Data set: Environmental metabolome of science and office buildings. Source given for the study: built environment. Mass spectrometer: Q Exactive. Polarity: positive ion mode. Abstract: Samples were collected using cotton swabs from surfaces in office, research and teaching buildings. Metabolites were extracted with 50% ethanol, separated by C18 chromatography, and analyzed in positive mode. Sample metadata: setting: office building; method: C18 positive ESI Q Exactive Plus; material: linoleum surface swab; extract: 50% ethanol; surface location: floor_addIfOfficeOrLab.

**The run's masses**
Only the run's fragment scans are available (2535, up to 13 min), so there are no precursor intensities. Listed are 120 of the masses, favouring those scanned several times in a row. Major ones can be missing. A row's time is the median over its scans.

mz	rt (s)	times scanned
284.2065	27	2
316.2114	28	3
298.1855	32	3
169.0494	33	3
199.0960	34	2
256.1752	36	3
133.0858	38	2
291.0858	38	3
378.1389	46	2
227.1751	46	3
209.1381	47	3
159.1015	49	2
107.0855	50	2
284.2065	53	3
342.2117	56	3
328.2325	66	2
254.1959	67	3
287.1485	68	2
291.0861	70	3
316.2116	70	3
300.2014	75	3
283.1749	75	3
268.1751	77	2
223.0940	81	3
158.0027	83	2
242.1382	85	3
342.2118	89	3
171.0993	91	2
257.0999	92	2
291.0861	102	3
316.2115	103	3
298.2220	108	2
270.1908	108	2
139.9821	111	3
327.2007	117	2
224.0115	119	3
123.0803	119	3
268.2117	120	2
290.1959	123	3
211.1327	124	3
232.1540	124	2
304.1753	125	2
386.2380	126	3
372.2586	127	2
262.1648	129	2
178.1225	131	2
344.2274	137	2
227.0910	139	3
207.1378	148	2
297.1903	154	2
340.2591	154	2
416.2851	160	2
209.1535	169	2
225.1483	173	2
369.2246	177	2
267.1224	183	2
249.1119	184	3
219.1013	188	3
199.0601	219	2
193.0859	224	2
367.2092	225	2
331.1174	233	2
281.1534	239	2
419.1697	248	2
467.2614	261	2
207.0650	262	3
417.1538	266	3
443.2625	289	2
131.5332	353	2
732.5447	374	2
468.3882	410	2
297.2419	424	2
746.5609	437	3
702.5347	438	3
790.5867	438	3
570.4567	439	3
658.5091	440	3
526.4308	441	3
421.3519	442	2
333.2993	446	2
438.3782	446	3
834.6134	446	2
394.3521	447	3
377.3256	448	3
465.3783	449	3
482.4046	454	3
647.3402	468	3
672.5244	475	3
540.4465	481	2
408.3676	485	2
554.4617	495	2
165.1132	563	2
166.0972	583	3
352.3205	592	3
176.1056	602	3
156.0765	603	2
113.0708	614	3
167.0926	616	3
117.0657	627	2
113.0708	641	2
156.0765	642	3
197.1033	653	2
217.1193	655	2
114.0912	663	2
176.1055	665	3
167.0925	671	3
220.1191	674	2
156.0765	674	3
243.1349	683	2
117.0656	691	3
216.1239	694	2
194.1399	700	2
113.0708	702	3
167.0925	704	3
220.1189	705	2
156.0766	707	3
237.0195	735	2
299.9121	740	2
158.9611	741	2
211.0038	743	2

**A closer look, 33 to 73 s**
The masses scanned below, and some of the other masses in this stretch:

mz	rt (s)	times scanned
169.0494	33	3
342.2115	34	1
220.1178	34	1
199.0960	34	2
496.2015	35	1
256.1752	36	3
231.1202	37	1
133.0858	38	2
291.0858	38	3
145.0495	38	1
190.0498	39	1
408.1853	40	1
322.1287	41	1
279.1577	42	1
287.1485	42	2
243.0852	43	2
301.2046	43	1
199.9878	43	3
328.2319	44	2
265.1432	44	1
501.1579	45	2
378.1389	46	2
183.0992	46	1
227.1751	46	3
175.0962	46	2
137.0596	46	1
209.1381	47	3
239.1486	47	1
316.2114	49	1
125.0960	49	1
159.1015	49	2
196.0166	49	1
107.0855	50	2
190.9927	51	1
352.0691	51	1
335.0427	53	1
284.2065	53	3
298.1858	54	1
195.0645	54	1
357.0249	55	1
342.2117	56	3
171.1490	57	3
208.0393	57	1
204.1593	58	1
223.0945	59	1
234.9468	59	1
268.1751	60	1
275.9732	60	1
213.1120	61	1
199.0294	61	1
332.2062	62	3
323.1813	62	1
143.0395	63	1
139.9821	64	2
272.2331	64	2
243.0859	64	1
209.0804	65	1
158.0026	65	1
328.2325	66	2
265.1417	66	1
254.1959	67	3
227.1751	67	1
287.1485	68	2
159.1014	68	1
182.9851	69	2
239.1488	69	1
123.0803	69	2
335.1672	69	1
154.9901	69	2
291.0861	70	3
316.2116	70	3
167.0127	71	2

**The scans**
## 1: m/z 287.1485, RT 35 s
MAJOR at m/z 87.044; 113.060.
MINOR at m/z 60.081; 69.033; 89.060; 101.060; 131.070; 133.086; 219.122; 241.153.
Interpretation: Ion C14H23O6+, likely [M+H]+ of C14H22O6; structure open. This scan alone may not settle the call.
Candidates for C14H22O6 [M+H]+, with the chance of each: C=C(C)C(=O)OCCOCCOCCOC(=O)C(=C)C (32%) | none of these (68%)

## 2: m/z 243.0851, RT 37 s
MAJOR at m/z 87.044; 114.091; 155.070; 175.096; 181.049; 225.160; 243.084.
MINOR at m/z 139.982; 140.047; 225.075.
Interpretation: Neutral losses: H2O to 225.075. Fragments with one fitting formula: 155.070 C8H11O3+, 87.044 C4H7O2+.

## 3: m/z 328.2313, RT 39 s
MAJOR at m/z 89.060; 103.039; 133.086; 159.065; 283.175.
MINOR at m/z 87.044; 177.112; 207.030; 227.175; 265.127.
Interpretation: Ion C14H34NO7+, likely [M+NH4]+ of C14H30O7; structure open. Class: Organooxygen compounds.
Candidates for C14H30O7 [M+NH4]+, with the chance of each: CCOCCOCCOCCOCCOCCOCCO (31%) | CCC(O)COCCOCCOCCOCCOCCO (4%) | none of these (65%)

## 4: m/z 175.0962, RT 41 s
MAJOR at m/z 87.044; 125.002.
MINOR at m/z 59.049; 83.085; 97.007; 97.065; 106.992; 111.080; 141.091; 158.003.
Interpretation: Ion C8H15O4+, likely [M+H]+ of C8H14O4; structure open.

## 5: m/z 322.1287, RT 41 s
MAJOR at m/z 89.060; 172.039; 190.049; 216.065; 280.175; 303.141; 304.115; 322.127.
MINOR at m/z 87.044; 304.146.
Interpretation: Ion C16H20NO6+, likely [M+H]+ of C16H19NO6; structure open.

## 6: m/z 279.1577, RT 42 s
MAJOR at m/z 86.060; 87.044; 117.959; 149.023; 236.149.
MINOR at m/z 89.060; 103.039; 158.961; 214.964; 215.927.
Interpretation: Ion C16H23O4+, likely [M+H]+ of C16H22O4; structure open. This scan alone may not settle the call.
Candidates for C16H22O4 [M+H]+, with the chance of each: Dibutyl phthalate, CCCCOC(=O)c1ccccc1C(=O)OCCCC (14%) | Diisobutyl phthalate, CC(C)COC(=O)c1ccccc1C(=O)OCC(C)C (9%) | MEHP, CCCCC(CC)COC(=O)c1ccccc1C(=O)O (8%) | Di-tert-butyl phthalate, CC(C)(C)OC(=O)c1ccccc1C(=O)OC(C)(C)C (5%) | Octyl hydrogen phthalate, CCCCCCCCOC(=O)c1ccccc1C(=O)O (4%) | none of these (60%)

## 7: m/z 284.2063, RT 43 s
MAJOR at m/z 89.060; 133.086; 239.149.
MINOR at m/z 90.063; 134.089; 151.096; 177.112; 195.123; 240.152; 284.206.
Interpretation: Tentatively 3,6,9,12,15-Pentaoxaheptadecan-1-ol, CCOCCOCCOCCOCCOCCO (C12H26O6, [M+NH4]+).
Candidates for C12H26O6 [M+NH4]+, with the chance of each: 3,6,9,12,15-Pentaoxaheptadecan-1-ol, CCOCCOCCOCCOCCOCCO (55%) | none of these (45%)

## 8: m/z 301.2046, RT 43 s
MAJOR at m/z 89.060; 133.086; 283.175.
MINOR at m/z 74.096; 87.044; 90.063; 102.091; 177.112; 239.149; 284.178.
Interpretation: Tentatively Hexaethylene glycol, OCCOCCOCCOCCOCCOCCO (C12H26O7, [M+NH4]+). What was isolated is the M+1 isotope of that ion.

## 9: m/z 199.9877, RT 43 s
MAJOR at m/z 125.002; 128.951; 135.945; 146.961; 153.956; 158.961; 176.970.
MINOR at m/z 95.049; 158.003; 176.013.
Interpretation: Probably not a sample metabolite as such: iron adduct ion, FeC5H8N2O3+.

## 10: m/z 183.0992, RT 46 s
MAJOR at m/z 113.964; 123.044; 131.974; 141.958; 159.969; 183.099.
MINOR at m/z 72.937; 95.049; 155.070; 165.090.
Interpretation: Best ion formula, uncertain: C6H11N6O+. This scan alone may not settle the call. Some main peaks are unassigned, so the spectrum may be mixed.

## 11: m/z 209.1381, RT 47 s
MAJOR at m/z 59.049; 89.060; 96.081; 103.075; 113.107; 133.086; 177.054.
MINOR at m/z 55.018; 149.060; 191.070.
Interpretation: Ion C9H21O5+, likely [M+H]+ of C9H20O5; structure open.
Candidates for C9H20O5 [M+H]+, with the chance of each: COCCOCCOCCOCCO (17%) | 3-[2-[2-(2-hydroxyethoxy)ethoxy]ethoxy]propan-1-ol, OCCCOCCOCCOCCO (in silico) (4%) | none of these (79%)

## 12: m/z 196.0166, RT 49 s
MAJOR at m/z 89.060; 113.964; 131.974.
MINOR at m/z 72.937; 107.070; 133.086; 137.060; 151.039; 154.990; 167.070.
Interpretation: Reads as metal adduct ion.

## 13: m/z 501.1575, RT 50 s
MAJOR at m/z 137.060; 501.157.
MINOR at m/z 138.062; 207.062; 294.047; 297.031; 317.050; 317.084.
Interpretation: [M+Na]+ of C20H30O13; a weak lead is Kelampayoside A, COc1cc(OC2OC(COC3OCC(O)(CO)C3O)C(O)C(O)C2O)cc(OC)c1OC or something close to it.
Candidates for C20H30O13 [M+Na]+, with the chance of each: Kelampayoside A, COc1cc(OC2OC(COC3OCC(O)(CO)C3O)C(O)C(O)C2O)cc(OC)c1OC (10%) | COc1cc(OC2OC(COC3OCC(O)C(O)C3O)C(O)C(O)C2O)cc(OC)c1OC (5%) | none of these (85%)

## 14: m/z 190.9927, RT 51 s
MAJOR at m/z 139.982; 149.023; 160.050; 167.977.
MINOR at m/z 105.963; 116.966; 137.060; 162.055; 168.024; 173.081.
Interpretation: Reads as inorganic or metal-containing ion.

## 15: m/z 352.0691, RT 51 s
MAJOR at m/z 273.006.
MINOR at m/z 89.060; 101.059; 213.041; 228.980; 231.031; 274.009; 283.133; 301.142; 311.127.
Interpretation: Ion C12H18NO9S+, likely [M+NH4]+ of C12H14O9S; structure open.
Candidates for C12H14O9S [M+NH4]+, with the chance of each: 3,5-bis(2-hydroxyethoxycarbonyl)benzenesulfonic acid, O=C(OCCO)c1cc(C(=O)OCCO)cc(S(=O)(=O)O)c1 (24%) | 3-[2-(2-hydroxyethoxy)ethoxycarbonyl]-5-sulfobenzoic acid, O=C(O)c1cc(C(=O)OCCOCCO)cc(S(=O)(=O)O)c1 (22%) | none of these (54%)

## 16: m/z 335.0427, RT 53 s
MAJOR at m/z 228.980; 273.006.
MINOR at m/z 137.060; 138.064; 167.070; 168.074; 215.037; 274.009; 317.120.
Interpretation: Appears at about the same time as scan 15, and the two masses fit one molecule, C12H14O9S, as [M+NH4]+ there and [M+H]+ here. That would make the ion C12H15O9S+.
Candidates for C12H14O9S [M+H]+, with the chance of each: 3,5-bis(2-hydroxyethoxycarbonyl)benzenesulfonic acid, O=C(OCCO)c1cc(C(=O)OCCO)cc(S(=O)(=O)O)c1 (44%) | 3-[2-(2-hydroxyethoxy)ethoxycarbonyl]-5-sulfobenzoic acid, O=C(O)c1cc(C(=O)OCCOCCO)cc(S(=O)(=O)O)c1 (8%) | none of these (48%)

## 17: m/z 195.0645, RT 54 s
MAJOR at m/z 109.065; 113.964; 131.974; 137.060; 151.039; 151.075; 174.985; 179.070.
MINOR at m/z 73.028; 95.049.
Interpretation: Best ion formula, uncertain: C10H11O4+. This ion alone may not settle the call.

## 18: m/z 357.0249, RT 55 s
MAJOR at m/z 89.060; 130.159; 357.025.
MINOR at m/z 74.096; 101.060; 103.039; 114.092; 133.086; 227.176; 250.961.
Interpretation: Elutes with scan 15, and together they fit one molecule, C12H14O9S, as [M+NH4]+ there and [M+Na]+ here. So this ion is probably C12H14NaO9S+.

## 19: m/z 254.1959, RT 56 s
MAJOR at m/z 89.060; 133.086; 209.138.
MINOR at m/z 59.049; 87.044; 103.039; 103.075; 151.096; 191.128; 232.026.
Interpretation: Ion C11H28NO5+, likely [M+NH4]+ of C11H24O5; structure open. Class: Organooxygen compounds.
Candidates for C11H24O5 [M+NH4]+, with the chance of each: 2-[2-[2-(1-ethoxypropan-2-yloxy)ethoxy]ethoxy]ethanol, CCOCC(C)OCCOCCOCCO (15%) | CCOC(C)COCCOCCOCCO (in silico) (7%) | none of these (78%)

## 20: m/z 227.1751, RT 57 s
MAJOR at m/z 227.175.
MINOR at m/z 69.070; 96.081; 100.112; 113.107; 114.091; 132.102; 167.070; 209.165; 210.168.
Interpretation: Ion formula C12H23N2O2+; adduct and structure open.

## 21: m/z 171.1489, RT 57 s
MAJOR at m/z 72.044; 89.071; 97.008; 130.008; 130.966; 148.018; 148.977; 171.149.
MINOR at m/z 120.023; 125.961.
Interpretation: Best ion formula, uncertain: C9H19N2O+. This scan alone may not settle the call. Some main peaks are unassigned, so the spectrum may be mixed.

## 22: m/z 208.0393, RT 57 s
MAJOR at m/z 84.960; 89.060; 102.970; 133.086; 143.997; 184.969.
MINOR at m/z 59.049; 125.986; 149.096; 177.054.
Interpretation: Fragments with one fitting formula: 89.060 C4H9O2+, 59.049 C3H7O+.

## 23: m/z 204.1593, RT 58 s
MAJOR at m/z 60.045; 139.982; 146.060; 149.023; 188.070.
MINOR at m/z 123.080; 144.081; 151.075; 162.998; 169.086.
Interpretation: Best ion formula, uncertain: C10H22NO3+. This scan alone may not settle the call. Some main peaks are unassigned, so the spectrum may be mixed.

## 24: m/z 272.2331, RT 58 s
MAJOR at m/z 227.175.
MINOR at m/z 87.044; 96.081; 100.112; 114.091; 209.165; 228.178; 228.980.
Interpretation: Tentative formulas, best first: C14H30N3O2+, score 0.71. If right, neutral C14H29N3O2, [M+H]+. Neutral losses: C2H7N to 227.175. Fragments with one fitting formula: 114.091 C6H12NO+.

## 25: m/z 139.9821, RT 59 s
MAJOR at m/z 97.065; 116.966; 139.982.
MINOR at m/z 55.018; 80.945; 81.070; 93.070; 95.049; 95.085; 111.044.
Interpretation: No annotation.

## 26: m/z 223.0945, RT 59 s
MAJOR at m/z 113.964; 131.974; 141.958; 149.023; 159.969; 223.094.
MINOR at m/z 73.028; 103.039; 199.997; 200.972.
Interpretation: Fragments with one fitting formula: 103.039 C4H7O3+, 73.028 C3H5O2+.

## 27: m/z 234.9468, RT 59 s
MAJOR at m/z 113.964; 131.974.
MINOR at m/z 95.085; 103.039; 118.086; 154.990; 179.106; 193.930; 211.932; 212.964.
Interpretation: Probably not a sample metabolite as such: iron adduct ion, FeC4H7N2O4S+.

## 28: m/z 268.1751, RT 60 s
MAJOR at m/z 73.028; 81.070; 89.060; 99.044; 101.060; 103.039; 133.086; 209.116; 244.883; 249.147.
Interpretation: Ion C11H26NO6+, likely [M+NH4]+ of C11H22O6; structure open.

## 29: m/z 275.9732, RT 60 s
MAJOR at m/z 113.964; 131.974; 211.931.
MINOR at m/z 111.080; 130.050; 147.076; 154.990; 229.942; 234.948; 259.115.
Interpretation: Reads as inorganic or metal-containing ion.

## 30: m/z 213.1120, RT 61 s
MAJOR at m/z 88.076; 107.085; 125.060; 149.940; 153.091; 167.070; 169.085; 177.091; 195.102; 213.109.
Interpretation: Neutral losses: H2O to 195.102, 2 H2O to 177.091, C2H6O to 167.070, C2H4O2 to 153.091. Fragments with one fitting formula: 125.060 C7H9O2+, 107.085 C8H11+, 88.076 C4H10NO+.

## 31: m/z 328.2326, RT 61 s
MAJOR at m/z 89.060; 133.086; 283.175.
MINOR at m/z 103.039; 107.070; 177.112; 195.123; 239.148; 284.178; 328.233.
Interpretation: Tentatively CCOCCOCCOCCOCCOCCOCCO (C14H30O7, [M+NH4]+).
Candidates for C14H30O7 [M+NH4]+, with the chance of each: CCOCCOCCOCCOCCOCCOCCO (63%) | none of these (37%)

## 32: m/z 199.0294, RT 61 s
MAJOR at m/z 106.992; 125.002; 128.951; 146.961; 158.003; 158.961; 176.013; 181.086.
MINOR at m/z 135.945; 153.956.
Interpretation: Not annotated.

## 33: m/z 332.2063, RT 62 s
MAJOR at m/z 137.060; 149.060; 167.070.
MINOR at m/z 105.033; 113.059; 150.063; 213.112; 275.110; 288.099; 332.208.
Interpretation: Ion C16H30NO6+, likely [M+NH4]+ of C16H26O6; structure open. This scan alone may not settle the call.

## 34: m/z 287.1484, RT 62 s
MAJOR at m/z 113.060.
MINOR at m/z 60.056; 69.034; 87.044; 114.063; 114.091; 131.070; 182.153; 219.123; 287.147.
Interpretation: Tentatively C=C(C)C(=O)OCCOCCOCCOC(=O)C(=C)C (C14H22O6, [M+H]+).
Candidates for C14H22O6 [M+H]+, with the chance of each: C=C(C)C(=O)OCCOCCOCCOC(=O)C(=C)C (51%) | none of these (49%)

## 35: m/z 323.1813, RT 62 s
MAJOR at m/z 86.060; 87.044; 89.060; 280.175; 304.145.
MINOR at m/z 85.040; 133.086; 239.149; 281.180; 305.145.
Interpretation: Neutral losses: HNCO to 280.175. Fragments with one fitting formula: 133.086 C6H13O3+, 89.060 C4H9O2+, 87.044 C4H7O2+, 86.060 C4H8NO+, 85.040 C3H5N2O+.

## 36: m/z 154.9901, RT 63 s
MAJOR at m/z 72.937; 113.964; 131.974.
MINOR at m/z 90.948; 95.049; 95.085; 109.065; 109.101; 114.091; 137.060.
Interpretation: Reads as inorganic or metal-containing ion.

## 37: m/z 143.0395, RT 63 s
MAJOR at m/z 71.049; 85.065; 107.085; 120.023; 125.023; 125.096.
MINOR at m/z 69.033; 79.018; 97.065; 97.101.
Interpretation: Fragments with one fitting formula: 97.065 C6H9O+, 71.049 C4H7O+, 69.033 C4H5O+.

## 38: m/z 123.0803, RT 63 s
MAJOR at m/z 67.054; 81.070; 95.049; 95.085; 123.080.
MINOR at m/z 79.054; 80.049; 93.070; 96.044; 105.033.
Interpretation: Ion C8H11O+, likely [M+H]+ of C8H10O; structure open.
Candidates for C8H10O [M+H]+, with the chance of each: 4-Ethylphenol, CCc1ccc(O)cc1 (6%) | 2-Phenylethanol, OCCc1ccccc1 (3%) | 2-Ethylphenol, CCc1ccccc1O (3%) | none of these (88%)

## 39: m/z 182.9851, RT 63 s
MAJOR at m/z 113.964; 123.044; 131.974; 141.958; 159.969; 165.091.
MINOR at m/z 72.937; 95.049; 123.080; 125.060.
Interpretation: Probably not a sample metabolite as such: iron adduct ion, FeC5H7N2O2+.

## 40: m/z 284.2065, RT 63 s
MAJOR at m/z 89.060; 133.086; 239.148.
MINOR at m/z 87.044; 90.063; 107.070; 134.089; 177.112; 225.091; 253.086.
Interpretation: Tentatively 3,6,9,12,15-Pentaoxaheptadecan-1-ol, CCOCCOCCOCCOCCOCCO (C12H26O6, [M+NH4]+).
Candidates for C12H26O6 [M+NH4]+, with the chance of each: 3,6,9,12,15-Pentaoxaheptadecan-1-ol, CCOCCOCCOCCOCCOCCO (53%) | none of these (47%)

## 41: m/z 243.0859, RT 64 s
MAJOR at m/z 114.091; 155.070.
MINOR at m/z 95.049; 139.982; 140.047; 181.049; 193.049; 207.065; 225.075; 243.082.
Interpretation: Ion C11H15O6+, likely [M+H]+ of C11H14O6; structure open. Some main peaks are unassigned, so the spectrum may be mixed.

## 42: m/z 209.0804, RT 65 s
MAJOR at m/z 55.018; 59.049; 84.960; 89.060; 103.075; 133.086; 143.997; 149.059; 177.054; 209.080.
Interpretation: Best ion formula, uncertain: C11H13O4+.

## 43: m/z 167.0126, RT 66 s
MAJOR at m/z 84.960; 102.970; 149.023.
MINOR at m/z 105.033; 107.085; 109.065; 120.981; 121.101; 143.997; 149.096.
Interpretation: Reads as inorganic or metal-containing ion. This scan alone may not settle the call.

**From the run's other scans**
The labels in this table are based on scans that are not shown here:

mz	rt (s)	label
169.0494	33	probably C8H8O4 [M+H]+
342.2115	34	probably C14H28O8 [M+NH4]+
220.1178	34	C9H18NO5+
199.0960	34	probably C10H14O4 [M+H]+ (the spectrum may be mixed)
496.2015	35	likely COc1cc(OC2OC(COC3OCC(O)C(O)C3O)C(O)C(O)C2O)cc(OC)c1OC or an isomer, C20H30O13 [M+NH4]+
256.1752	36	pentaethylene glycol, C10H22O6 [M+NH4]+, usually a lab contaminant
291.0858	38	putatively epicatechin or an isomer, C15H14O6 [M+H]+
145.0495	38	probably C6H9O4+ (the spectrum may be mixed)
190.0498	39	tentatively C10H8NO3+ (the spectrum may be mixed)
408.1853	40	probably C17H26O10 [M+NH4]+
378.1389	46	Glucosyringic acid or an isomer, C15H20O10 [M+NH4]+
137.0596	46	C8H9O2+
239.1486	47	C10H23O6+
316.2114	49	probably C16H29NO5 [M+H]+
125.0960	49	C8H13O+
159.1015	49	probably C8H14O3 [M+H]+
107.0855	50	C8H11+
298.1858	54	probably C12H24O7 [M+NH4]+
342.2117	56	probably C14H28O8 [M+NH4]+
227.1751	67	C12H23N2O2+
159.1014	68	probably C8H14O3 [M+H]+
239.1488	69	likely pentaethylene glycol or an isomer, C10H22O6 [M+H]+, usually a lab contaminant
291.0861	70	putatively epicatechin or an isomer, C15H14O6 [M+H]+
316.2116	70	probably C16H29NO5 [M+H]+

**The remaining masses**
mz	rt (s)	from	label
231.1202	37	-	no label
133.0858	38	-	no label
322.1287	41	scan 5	probably C16H19NO6 [M+H]+
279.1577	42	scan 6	probably C16H22O4 [M+H]+
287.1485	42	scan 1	probably C14H22O6 [M+H]+
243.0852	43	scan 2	no label
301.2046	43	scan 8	perhaps an isotope peak of C12H30NO7+
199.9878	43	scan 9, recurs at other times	probably an iron adduct ion (perhaps background, or a peak's tail)
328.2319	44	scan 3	probably C14H30O7 [M+NH4]+
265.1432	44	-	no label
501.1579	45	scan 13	tentatively Kelampayoside A or an isomer, C20H30O13 [M+Na]+
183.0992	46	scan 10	tentatively C6H11N6O+ (the spectrum may be mixed)
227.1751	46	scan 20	C12H23N2O2+
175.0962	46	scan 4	probably C8H14O4 [M+H]+
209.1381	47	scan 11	probably C9H20O5 [M+H]+
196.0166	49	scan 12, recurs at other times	probably a metal adduct ion (perhaps background, or a peak's tail)
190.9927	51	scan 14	probably an inorganic or metal-containing ion
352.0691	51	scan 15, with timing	probably [M+NH4]+ of the molecule that gives 335.0427 (C12H14O9S)
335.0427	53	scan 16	probably C12H14O9S [M+H]+
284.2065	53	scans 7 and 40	tentatively 3,6,9,12,15-Pentaoxaheptadecan-1-ol, C12H26O6 [M+NH4]+, usually a lab contaminant
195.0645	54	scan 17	tentatively C10H11O4+
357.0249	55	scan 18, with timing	probably [M+Na]+ of the molecule that gives 335.0427 (C12H14O9S)
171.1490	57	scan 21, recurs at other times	tentatively C9H19N2O+ (the spectrum may be mixed) (perhaps background, or a peak's tail)
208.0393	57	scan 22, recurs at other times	no label (perhaps background, or a peak's tail)
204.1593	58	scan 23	tentatively C10H22NO3+ (the spectrum may be mixed)
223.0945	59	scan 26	no label
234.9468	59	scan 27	probably an iron adduct ion
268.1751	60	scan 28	probably C11H22O6 [M+NH4]+
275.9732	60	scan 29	probably an inorganic or metal-containing ion
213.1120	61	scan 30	no label
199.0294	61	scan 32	no label
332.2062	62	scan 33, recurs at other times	probably C16H26O6 [M+NH4]+ (perhaps background, or a peak's tail)
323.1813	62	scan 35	no label
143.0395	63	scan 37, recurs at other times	no label (perhaps background, or a peak's tail)
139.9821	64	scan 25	no label
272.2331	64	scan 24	no label
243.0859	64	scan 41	probably C11H14O6 [M+H]+ (the spectrum may be mixed)
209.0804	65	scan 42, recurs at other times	tentatively C11H13O4+ (perhaps background, or a peak's tail)
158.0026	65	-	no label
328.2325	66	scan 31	tentatively CCOCCOCCOCCOCCOCCOCCO, C14H30O7 [M+NH4]+, usually a lab contaminant
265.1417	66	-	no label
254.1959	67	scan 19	probably C11H24O5 [M+NH4]+
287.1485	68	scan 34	tentatively C=C(C)C(=O)OCCOCCOCCOC(=O)C(=C)C, C14H22O6 [M+H]+, usually a lab contaminant
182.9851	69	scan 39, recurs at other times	probably an iron adduct ion (perhaps background, or a peak's tail)
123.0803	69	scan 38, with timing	probably [M+H-2H2O]+ of the molecule that gives 159.1014 (C8H14O3)
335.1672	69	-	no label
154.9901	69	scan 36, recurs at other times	probably an inorganic or metal-containing ion (perhaps background, or a peak's tail)
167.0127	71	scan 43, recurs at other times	probably an inorganic or metal-containing ion (perhaps background, or a peak's tail)

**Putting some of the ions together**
- At 53 s, 3 masses probably come from one molecule, C12H14O9S: 335.0427 [M+H]+, 357.0249 [M+Na]+ and 352.0691 [M+NH4]+.
- At 68 s, 2 masses probably come from one molecule, C8H14O3: 159.1014 [M+H]+ and 123.0803 [M+H-2H2O]+.